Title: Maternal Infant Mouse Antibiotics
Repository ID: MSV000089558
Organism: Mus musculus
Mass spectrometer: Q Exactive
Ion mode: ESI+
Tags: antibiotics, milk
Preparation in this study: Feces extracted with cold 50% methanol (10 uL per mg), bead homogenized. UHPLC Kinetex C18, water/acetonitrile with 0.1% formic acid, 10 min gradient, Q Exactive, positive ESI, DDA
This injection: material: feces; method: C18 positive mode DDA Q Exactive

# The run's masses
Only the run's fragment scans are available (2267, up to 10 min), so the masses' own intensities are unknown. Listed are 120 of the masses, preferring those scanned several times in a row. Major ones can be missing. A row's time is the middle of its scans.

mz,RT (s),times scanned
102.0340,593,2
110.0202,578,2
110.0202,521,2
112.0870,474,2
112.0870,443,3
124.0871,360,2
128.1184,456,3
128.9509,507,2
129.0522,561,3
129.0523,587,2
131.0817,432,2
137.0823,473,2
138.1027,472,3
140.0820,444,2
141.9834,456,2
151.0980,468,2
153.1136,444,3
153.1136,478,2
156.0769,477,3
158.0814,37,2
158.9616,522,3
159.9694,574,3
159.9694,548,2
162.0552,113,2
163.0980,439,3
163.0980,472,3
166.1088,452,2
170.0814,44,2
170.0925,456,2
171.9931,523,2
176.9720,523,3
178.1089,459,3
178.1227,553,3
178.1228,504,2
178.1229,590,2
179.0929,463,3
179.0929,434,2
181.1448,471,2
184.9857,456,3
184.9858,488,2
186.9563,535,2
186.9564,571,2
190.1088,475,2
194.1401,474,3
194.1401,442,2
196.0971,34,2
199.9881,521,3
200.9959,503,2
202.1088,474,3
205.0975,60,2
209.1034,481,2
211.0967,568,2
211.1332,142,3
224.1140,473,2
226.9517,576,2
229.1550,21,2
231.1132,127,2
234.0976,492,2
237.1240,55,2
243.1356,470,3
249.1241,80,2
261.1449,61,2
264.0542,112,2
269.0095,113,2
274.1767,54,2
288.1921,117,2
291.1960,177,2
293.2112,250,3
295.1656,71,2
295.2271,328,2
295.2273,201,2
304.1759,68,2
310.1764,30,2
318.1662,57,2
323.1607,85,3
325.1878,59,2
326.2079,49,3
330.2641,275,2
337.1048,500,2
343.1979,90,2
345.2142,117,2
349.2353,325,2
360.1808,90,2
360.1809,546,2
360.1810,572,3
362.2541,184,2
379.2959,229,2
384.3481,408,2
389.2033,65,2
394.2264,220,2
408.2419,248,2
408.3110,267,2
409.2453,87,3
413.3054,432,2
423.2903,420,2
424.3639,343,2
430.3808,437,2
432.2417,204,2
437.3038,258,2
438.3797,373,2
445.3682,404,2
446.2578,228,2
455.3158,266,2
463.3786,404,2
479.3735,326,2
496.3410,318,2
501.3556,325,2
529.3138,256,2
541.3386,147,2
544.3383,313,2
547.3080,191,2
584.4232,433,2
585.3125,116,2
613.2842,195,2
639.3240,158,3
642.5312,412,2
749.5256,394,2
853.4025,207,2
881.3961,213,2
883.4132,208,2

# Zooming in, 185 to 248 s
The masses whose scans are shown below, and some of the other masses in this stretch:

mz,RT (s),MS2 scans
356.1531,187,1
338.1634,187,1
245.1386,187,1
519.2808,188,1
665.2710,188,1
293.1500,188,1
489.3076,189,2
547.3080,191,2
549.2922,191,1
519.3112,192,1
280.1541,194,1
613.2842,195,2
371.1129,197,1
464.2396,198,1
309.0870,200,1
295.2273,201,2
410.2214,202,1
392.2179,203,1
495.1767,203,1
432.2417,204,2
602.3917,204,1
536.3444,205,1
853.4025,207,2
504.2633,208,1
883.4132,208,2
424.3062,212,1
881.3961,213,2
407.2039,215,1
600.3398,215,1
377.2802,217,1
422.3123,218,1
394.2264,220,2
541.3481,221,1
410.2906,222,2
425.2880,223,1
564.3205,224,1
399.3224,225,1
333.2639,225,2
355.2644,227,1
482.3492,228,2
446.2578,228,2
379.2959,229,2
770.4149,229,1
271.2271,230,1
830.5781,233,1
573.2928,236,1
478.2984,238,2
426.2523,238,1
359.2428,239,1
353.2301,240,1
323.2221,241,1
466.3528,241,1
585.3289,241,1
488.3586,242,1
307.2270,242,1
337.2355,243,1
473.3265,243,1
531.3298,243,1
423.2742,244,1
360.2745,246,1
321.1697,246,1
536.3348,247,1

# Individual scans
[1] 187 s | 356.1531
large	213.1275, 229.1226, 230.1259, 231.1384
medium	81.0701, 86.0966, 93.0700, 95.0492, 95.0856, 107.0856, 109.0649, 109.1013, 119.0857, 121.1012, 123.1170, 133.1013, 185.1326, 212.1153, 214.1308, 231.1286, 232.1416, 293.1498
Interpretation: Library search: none. No formula scored well. Fragments with one fitting formula: 123.1170 C9H15+, 119.0857 C9H11+, 109.1013 C8H13+, 109.0649 C7H9O+, 107.0856 C8H11+, 95.0856 C7H11+, 95.0492 C6H7O+, 93.0700 C7H9+, 86.0966 C5H12N+, 81.0701 C6H9+.

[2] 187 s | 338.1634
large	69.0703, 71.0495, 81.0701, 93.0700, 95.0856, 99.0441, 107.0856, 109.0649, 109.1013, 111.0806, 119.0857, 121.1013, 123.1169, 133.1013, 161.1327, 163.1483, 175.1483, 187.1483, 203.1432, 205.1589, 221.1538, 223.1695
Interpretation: Best ion formula, uncertain: C14H28NO6S+. This spectrum alone may not be enough to confirm it. (p = 0.61).
Ranked candidates for C14H27NO6S [M+H]+:
- O=C(O)CCCCCCCCCCC(=O)NCCS(=O)(=O)O (in silico), p=10%
- not listed, p=90%
Peak assignments:
- 69.0703 C5H9+
- 71.0495 C4H7O+
- 81.0701 C6H9+
- 93.0700 C7H9+
- 95.0856 C7H11+
- 99.0441 C5H7O2+
- 107.0856 C8H11+
- 109.0649 C7H9O+
- 109.1013 C8H13+
- 111.0806 C7H11O+
- 119.0857 C9H11+
- 123.1169 C9H15+
- 161.1327 C12H17+
- 163.1483 C12H19+
- 175.1483 C13H19+

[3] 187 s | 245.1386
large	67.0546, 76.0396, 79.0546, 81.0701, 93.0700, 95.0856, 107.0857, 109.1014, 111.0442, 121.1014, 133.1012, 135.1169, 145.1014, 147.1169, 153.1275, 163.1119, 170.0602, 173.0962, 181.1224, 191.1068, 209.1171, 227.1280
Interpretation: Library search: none. No formula scored well. Precursor loses H2O to 227.1280, 2 H2O to 209.1171, 3 H2O to 191.1068, CH2O2 + H2O to 181.1224. Fragments with one fitting formula: 153.1275 C10H17O+, 135.1169 C10H15+, 111.0442 C6H7O2+, 109.1014 C8H13+, 107.0857 C8H11+, 95.0856 C7H11+, 93.0700 C7H9+, 81.0701 C6H9+, 79.0546 C6H7+, 67.0546 C5H7+.

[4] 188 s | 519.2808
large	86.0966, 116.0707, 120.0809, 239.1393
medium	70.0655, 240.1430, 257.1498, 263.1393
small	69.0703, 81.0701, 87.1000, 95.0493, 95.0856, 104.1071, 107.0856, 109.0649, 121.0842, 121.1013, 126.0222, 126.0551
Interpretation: Best ion formula, uncertain: C26H39N4O7+. (p = 0.80).
Peak assignments:
- 70.0655 C4H8N+
- 86.0966 C5H12N+
- 116.0707 C5H10NO2+
- 120.0809 C8H10N+
- 239.1393 C12H19N2O3+
- 257.1498 C12H21N2O4+
- 263.1393 C14H19N2O3+

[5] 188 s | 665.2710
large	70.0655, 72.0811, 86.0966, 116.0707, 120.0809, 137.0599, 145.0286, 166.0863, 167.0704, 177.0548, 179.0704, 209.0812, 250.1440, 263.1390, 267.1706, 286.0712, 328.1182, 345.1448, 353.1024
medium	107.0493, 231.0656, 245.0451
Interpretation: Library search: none. Candidate ion formulas, none certain: C35H41N2O11+, score 0.26. Fragments with one fitting formula: 167.0704 C9H11O3+, 137.0599 C8H9O2+, 120.0809 C8H10N+, 116.0707 C5H10NO2+, 107.0493 C7H7O+, 86.0966 C5H12N+, 72.0811 C4H10N+, 70.0655 C4H8N+.

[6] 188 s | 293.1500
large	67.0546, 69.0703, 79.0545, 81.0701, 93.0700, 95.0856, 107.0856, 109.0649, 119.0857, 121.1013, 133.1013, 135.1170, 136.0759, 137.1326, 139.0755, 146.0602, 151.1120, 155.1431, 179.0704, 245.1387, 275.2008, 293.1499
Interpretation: Best ion formula, uncertain: C15H21N2O4+. Another ion of the same compound would help confirm this. (p = 0.75).
Peak assignments:
- 67.0546 C5H7+
- 69.0703 C5H9+
- 79.0545 C6H7+
- 81.0701 C6H9+
- 93.0700 C7H9+
- 95.0856 C7H11+
- 107.0856 C8H11+
- 109.0649 C7H9O+
- 119.0857 C9H11+
- 135.1170 C10H15+
- 136.0759 C8H10NO+
- 137.1326 C10H17+
- 139.0755 C8H11O2+
- 146.0602 C9H8NO+
- 151.1120 C10H15O+
- 179.0704 C10H11O3+
- 293.1499 C15H21N2O4+ precursor

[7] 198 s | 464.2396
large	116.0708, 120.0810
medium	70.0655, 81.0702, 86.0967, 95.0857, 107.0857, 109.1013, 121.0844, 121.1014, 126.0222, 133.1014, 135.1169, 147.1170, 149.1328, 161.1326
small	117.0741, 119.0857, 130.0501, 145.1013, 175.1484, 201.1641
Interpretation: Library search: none. Candidate ion formulas, none certain: C23H34N3O7+, score 0.53. If right, neutral C23H33N3O7, [M+H]+. Under C23H34N3O7+: fragments: 201.1641 C15H21+, 175.1484 C13H19+, 161.1326 C12H17+, 149.1328 C11H17+, 147.1170 C11H15+, 145.1013 C11H13+, 135.1169 C10H15+, 130.0501 C5H8NO3+, 120.0810 C8H10N+, 119.0857 C9H11+, 116.0708 C5H10NO2+, 109.1013 C8H13+, 107.0857 C8H11+, 95.0857 C7H11+, 86.0967 C5H12N+, 81.0702 C6H9+, 70.0655 C4H8N+.

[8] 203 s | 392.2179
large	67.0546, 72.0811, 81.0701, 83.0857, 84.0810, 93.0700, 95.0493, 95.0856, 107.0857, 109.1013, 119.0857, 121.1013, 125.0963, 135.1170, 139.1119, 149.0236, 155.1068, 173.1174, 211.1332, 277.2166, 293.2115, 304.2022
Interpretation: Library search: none. Candidate ion formulas, none certain: C20H30N3O5+, score 0.79. If right, neutral C20H29N3O5, [M+H]+. Under C20H30N3O5+: peaks explained: 304.2022 C17H26N3O2+, 293.2115 C18H29O3+, 277.2166 C18H29O2+, 211.1332 C12H19O3+, 173.1174 C9H17O3+, 155.1068 C9H15O2+, 149.0236 C8H5O3+, 139.1119 C9H15O+, 135.1170 C10H15+, 125.0963 C8H13O+, 119.0857 C9H11+, 109.1013 C8H13+, 107.0857 C8H11+, 95.0856 C7H11+, 95.0493 C6H7O+, 93.0700 C7H9+, 84.0810 C5H10N+, 83.0857 C6H11+, 81.0701 C6H9+, 72.0811 C4H10N+, 67.0546 C5H7+.

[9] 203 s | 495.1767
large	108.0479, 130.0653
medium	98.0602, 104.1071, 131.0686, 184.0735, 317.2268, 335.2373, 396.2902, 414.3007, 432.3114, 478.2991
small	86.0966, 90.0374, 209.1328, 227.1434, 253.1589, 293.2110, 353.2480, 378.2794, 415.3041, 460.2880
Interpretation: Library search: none. No formula scored well. Fragments with one fitting formula: 130.0653 C9H8N+, 104.1071 C5H14NO+, 98.0602 C5H8NO+.

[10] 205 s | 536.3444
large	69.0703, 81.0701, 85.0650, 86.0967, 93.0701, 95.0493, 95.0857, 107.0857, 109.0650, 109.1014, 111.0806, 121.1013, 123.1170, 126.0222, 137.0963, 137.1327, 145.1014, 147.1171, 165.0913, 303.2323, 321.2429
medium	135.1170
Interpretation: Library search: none. No formula scored well. Fragments with one fitting formula: 165.0913 C10H13O2+, 147.1171 C11H15+, 145.1014 C11H13+, 137.1327 C10H17+, 137.0963 C9H13O+, 135.1170 C10H15+, 123.1170 C9H15+, 111.0806 C7H11O+, 109.1014 C8H13+, 109.0650 C7H9O+, 107.0857 C8H11+, 95.0857 C7H11+, 95.0493 C6H7O+, 93.0701 C7H9+, 86.0967 C5H12N+, 85.0650 C5H9O+, 81.0701 C6H9+, 69.0703 C5H9+.

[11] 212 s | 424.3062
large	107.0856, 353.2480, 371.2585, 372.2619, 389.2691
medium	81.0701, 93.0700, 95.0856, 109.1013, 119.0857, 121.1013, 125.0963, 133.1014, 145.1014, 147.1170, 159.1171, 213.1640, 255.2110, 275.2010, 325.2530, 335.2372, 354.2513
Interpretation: Likely 3-alpha-7-beta-12-keto, CC(CCC(=O)O)C1CCC2C3C(O)CC4CC(O)CCC4(C)C3CC(=O)C12C or a close isomer (C24H38O5, [M+NH4]+). (p = 0.82).
Ranked candidates for C24H38O5 [M+NH4]+:
- 3-alpha-7-beta-12-keto, CC(CCC(=O)O)C1CCC2C3C(O)CC4CC(O)CCC4(C)C3CC(=O)C12C, p=22%
- 3alpha,9alpha-Dihydroxy-11-oxo-5beta-cholan-24-oic Acid, CC(CCC(=O)O)C1CCC2C3CCC4CC(O)CCC4(C)C3(O)C(=O)CC12C, p=7%
- CC(CCC(=O)O)C1CCC2C3CCC4CC(O)CC(=O)C4(C)C3CC(O)C12C, p=4%
- CC(CCC(=O)O)C1CCC2C3OC(=O)CC4CC(O)CCC4(C)C3CCC12C, p=4%
- not listed, p=63%
Peak assignments:
- 81.0701 C6H9+
- 93.0700 C7H9+
- 95.0856 C7H11+
- 107.0856 C8H11+
- 109.1013 C8H13+
- 119.0857 C9H11+
- 125.0963 C8H13O+
- 145.1014 C11H13+
- 147.1170 C11H15+
- 159.1171 C12H15+
- 213.1640 C16H21+
- 275.2010 C18H27O2+
- 325.2530 C23H33O+
- 335.2372 C24H31O+
- 353.2480 C24H33O2+
- 371.2585 C24H35O3+ loss of 2 H2O + NH3
- 389.2691 C24H37O4+ loss of H2O + NH3

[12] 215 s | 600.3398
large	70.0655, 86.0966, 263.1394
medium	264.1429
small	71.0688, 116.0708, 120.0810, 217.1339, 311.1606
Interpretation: Best ion formula, uncertain: C31H46N5O7+. (p = 0.66).
Peak assignments:
- 70.0655 C4H8N+
- 86.0966 C5H12N+
- 263.1394 C14H19N2O3+

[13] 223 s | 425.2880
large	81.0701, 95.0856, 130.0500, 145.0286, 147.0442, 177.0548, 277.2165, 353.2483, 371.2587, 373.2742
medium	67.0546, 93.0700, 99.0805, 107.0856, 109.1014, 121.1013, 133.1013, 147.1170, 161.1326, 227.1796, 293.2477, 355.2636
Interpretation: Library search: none. No formula scored well. Fragments with one fitting formula: 161.1326 C12H17+, 147.1170 C11H15+, 130.0500 C5H8NO3+, 109.1014 C8H13+, 107.0856 C8H11+, 99.0805 C6H11O+, 95.0856 C7H11+, 93.0700 C7H9+, 81.0701 C6H9+, 67.0546 C5H7+.

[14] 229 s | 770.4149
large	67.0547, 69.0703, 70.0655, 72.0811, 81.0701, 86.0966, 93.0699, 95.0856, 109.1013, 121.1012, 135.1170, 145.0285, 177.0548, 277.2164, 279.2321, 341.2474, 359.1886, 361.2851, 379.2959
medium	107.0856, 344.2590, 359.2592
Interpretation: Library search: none. No formula scored well. Fragments with one fitting formula: 135.1170 C10H15+, 109.1013 C8H13+, 107.0856 C8H11+, 95.0856 C7H11+, 93.0699 C7H9+, 86.0966 C5H12N+, 81.0701 C6H9+, 72.0811 C4H10N+, 70.0655 C4H8N+, 69.0703 C5H9+, 67.0547 C5H7+.

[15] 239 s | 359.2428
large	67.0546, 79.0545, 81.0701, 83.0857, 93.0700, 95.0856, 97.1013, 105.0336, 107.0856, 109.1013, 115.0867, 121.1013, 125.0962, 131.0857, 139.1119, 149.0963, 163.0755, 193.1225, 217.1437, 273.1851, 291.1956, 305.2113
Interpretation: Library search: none. No formula scored well. Precursor loses 3 H2O to 305.2113. Fragments with one fitting formula: 149.0963 C10H13O+, 139.1119 C9H15O+, 131.0857 C10H11+, 125.0962 C8H13O+, 115.0867 C5H11N2O+, 109.1013 C8H13+, 107.0856 C8H11+, 97.1013 C7H13+, 95.0856 C7H11+, 93.0700 C7H9+, 83.0857 C6H11+, 81.0701 C6H9+, 79.0545 C6H7+, 67.0546 C5H7+.

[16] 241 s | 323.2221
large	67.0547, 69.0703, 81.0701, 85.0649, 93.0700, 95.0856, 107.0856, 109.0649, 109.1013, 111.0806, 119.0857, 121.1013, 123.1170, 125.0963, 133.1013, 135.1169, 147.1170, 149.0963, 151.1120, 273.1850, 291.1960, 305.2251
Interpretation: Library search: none. No formula scored well. Precursor loses CH4O to 291.1960. Fragments with one fitting formula: 151.1120 C10H15O+, 149.0963 C10H13O+, 147.1170 C11H15+, 135.1169 C10H15+, 125.0963 C8H13O+, 123.1170 C9H15+, 119.0857 C9H11+, 111.0806 C7H11O+, 109.1013 C8H13+, 109.0649 C7H9O+, 107.0856 C8H11+, 95.0856 C7H11+, 93.0700 C7H9+, 85.0649 C5H9O+, 81.0701 C6H9+, 69.0703 C5H9+, 67.0547 C5H7+.

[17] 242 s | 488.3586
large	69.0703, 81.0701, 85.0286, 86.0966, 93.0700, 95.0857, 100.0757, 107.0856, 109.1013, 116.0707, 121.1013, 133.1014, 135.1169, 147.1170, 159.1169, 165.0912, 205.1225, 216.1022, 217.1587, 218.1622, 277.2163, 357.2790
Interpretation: Best ion formula, uncertain: C26H50NO7+. (p = 0.79).
Peak assignments:
- 69.0703 C5H9+
- 81.0701 C6H9+
- 85.0286 C4H5O2+
- 86.0966 C5H12N+
- 93.0700 C7H9+
- 95.0857 C7H11+
- 100.0757 C5H10NO+
- 107.0856 C8H11+
- 109.1013 C8H13+
- 116.0707 C5H10NO2+
- 135.1169 C10H15+
- 147.1170 C11H15+
- 159.1169 C12H15+
- 165.0912 C10H13O2+
- 205.1225 C13H17O2+
- 216.1022 C13H14NO2+
- 217.1587 C15H21O+
- 357.2790 C24H37O2+

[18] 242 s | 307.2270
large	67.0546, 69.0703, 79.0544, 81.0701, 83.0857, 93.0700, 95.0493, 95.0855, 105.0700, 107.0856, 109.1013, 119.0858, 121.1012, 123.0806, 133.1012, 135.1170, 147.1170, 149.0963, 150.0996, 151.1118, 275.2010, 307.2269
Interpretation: A weak lead: MG 16:3, C19H32O4, [M+H-H2O]+. (p = 0.55).
Peak assignments:
- 67.0546 C5H7+
- 69.0703 C5H9+
- 79.0544 C6H7+
- 81.0701 C6H9+
- 83.0857 C6H11+
- 93.0700 C7H9+
- 95.0493 C6H7O+
- 95.0855 C7H11+
- 105.0700 C8H9+
- 107.0856 C8H11+
- 109.1013 C8H13+
- 119.0858 C9H11+
- 123.0806 C8H11O+
- 135.1170 C10H15+
- 147.1170 C11H15+
- 149.0963 C10H13O+
- 151.1118 C10H15O+
- 275.2010 C18H27O2+ loss of CH4O
- 307.2269 C19H31O3+ precursor

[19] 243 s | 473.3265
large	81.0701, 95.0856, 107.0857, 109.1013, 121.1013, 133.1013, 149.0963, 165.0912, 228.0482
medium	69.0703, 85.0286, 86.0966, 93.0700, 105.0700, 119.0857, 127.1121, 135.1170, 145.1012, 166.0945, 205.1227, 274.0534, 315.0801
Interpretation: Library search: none. No formula scored well. Fragments with one fitting formula: 165.0912 C10H13O2+, 149.0963 C10H13O+, 145.1012 C11H13+, 135.1170 C10H15+, 127.1121 C8H15O+, 119.0857 C9H11+, 109.1013 C8H13+, 107.0857 C8H11+, 105.0700 C8H9+, 95.0856 C7H11+, 93.0700 C7H9+, 86.0966 C5H12N+, 85.0286 C4H5O2+, 81.0701 C6H9+, 69.0703 C5H9+.

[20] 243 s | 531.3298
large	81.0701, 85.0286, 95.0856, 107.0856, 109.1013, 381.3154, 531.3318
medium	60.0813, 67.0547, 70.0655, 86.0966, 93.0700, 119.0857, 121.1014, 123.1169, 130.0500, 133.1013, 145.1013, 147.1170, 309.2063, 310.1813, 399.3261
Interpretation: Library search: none. No formula scored well. Fragments with one fitting formula: 147.1170 C11H15+, 145.1013 C11H13+, 130.0500 C5H8NO3+, 123.1169 C9H15+, 119.0857 C9H11+, 109.1013 C8H13+, 107.0856 C8H11+, 95.0856 C7H11+, 93.0700 C7H9+, 86.0966 C5H12N+, 85.0286 C4H5O2+, 81.0701 C6H9+, 70.0655 C4H8N+, 67.0547 C5H7+, 60.0813 C3H10N+.

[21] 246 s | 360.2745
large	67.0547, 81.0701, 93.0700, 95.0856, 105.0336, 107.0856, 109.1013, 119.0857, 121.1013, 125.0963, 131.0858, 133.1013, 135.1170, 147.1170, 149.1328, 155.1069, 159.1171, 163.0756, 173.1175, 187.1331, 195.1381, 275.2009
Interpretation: C19H38NO5+; most likely C19H34O5 as [M+NH4]+. No structure assigned. (p = 0.88).
Peak assignments:
- 67.0547 C5H7+
- 81.0701 C6H9+
- 93.0700 C7H9+
- 95.0856 C7H11+
- 105.0336 C7H5O+
- 107.0856 C8H11+
- 109.1013 C8H13+
- 119.0857 C9H11+
- 125.0963 C8H13O+
- 131.0858 C10H11+
- 135.1170 C10H15+
- 147.1170 C11H15+
- 149.1328 C11H17+
- 155.1069 C9H15O2+
- 159.1171 C12H15+
- 163.0756 C10H11O2+
- 173.1175 C9H17O3+
- 187.1331 C10H19O3+
- 195.1381 C12H19O2+
- 275.2009 C18H27O2+

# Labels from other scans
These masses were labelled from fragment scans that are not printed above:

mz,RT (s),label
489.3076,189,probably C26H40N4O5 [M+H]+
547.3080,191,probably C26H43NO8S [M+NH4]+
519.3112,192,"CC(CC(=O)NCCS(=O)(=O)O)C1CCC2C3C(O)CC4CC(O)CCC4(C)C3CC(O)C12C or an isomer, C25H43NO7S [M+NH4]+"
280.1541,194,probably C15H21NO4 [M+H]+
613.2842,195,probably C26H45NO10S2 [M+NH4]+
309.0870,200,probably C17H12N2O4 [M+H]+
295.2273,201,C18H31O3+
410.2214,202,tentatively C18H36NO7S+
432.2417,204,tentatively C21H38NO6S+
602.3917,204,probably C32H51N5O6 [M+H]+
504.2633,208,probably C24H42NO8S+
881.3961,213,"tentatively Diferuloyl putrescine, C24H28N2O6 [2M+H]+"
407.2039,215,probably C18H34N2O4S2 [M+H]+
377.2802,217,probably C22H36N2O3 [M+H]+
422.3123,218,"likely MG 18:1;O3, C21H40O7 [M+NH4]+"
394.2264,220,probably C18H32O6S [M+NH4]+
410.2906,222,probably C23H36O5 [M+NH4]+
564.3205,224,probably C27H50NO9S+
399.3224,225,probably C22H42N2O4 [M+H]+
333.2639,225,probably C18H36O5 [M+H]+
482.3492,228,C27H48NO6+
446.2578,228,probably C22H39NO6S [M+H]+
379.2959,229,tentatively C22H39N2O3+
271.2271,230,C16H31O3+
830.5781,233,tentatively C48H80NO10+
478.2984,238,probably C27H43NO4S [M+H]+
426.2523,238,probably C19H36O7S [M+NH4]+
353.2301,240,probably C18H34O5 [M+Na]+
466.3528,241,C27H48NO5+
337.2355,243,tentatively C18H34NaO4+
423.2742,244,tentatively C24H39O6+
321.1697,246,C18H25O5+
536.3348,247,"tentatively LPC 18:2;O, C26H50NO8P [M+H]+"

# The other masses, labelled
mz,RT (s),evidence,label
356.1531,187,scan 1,unlabelled
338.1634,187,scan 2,tentatively C14H28NO6S+
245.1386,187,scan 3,unlabelled
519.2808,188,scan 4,tentatively C26H39N4O7+
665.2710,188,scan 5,unlabelled
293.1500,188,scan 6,tentatively C15H21N2O4+
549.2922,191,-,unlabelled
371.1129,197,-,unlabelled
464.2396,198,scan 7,unlabelled
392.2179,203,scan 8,unlabelled
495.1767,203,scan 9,unlabelled
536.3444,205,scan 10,unlabelled
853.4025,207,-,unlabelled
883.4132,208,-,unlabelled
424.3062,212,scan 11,"likely 3-alpha-7-beta-12-keto or an isomer, C24H38O5 [M+NH4]+"
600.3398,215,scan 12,tentatively C31H46N5O7+
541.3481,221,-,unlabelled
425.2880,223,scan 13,unlabelled
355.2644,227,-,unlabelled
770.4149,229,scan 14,unlabelled
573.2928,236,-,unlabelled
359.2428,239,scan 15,unlabelled
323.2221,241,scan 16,unlabelled
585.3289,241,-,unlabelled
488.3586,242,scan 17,tentatively C26H50NO7+
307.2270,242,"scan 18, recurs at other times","tentatively MG 16:3, C19H32O4 [M+H-H2O]+ (perhaps background, or a peak's tail)"
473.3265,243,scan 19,unlabelled
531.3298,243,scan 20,unlabelled
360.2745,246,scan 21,probably C19H34O5 [M+NH4]+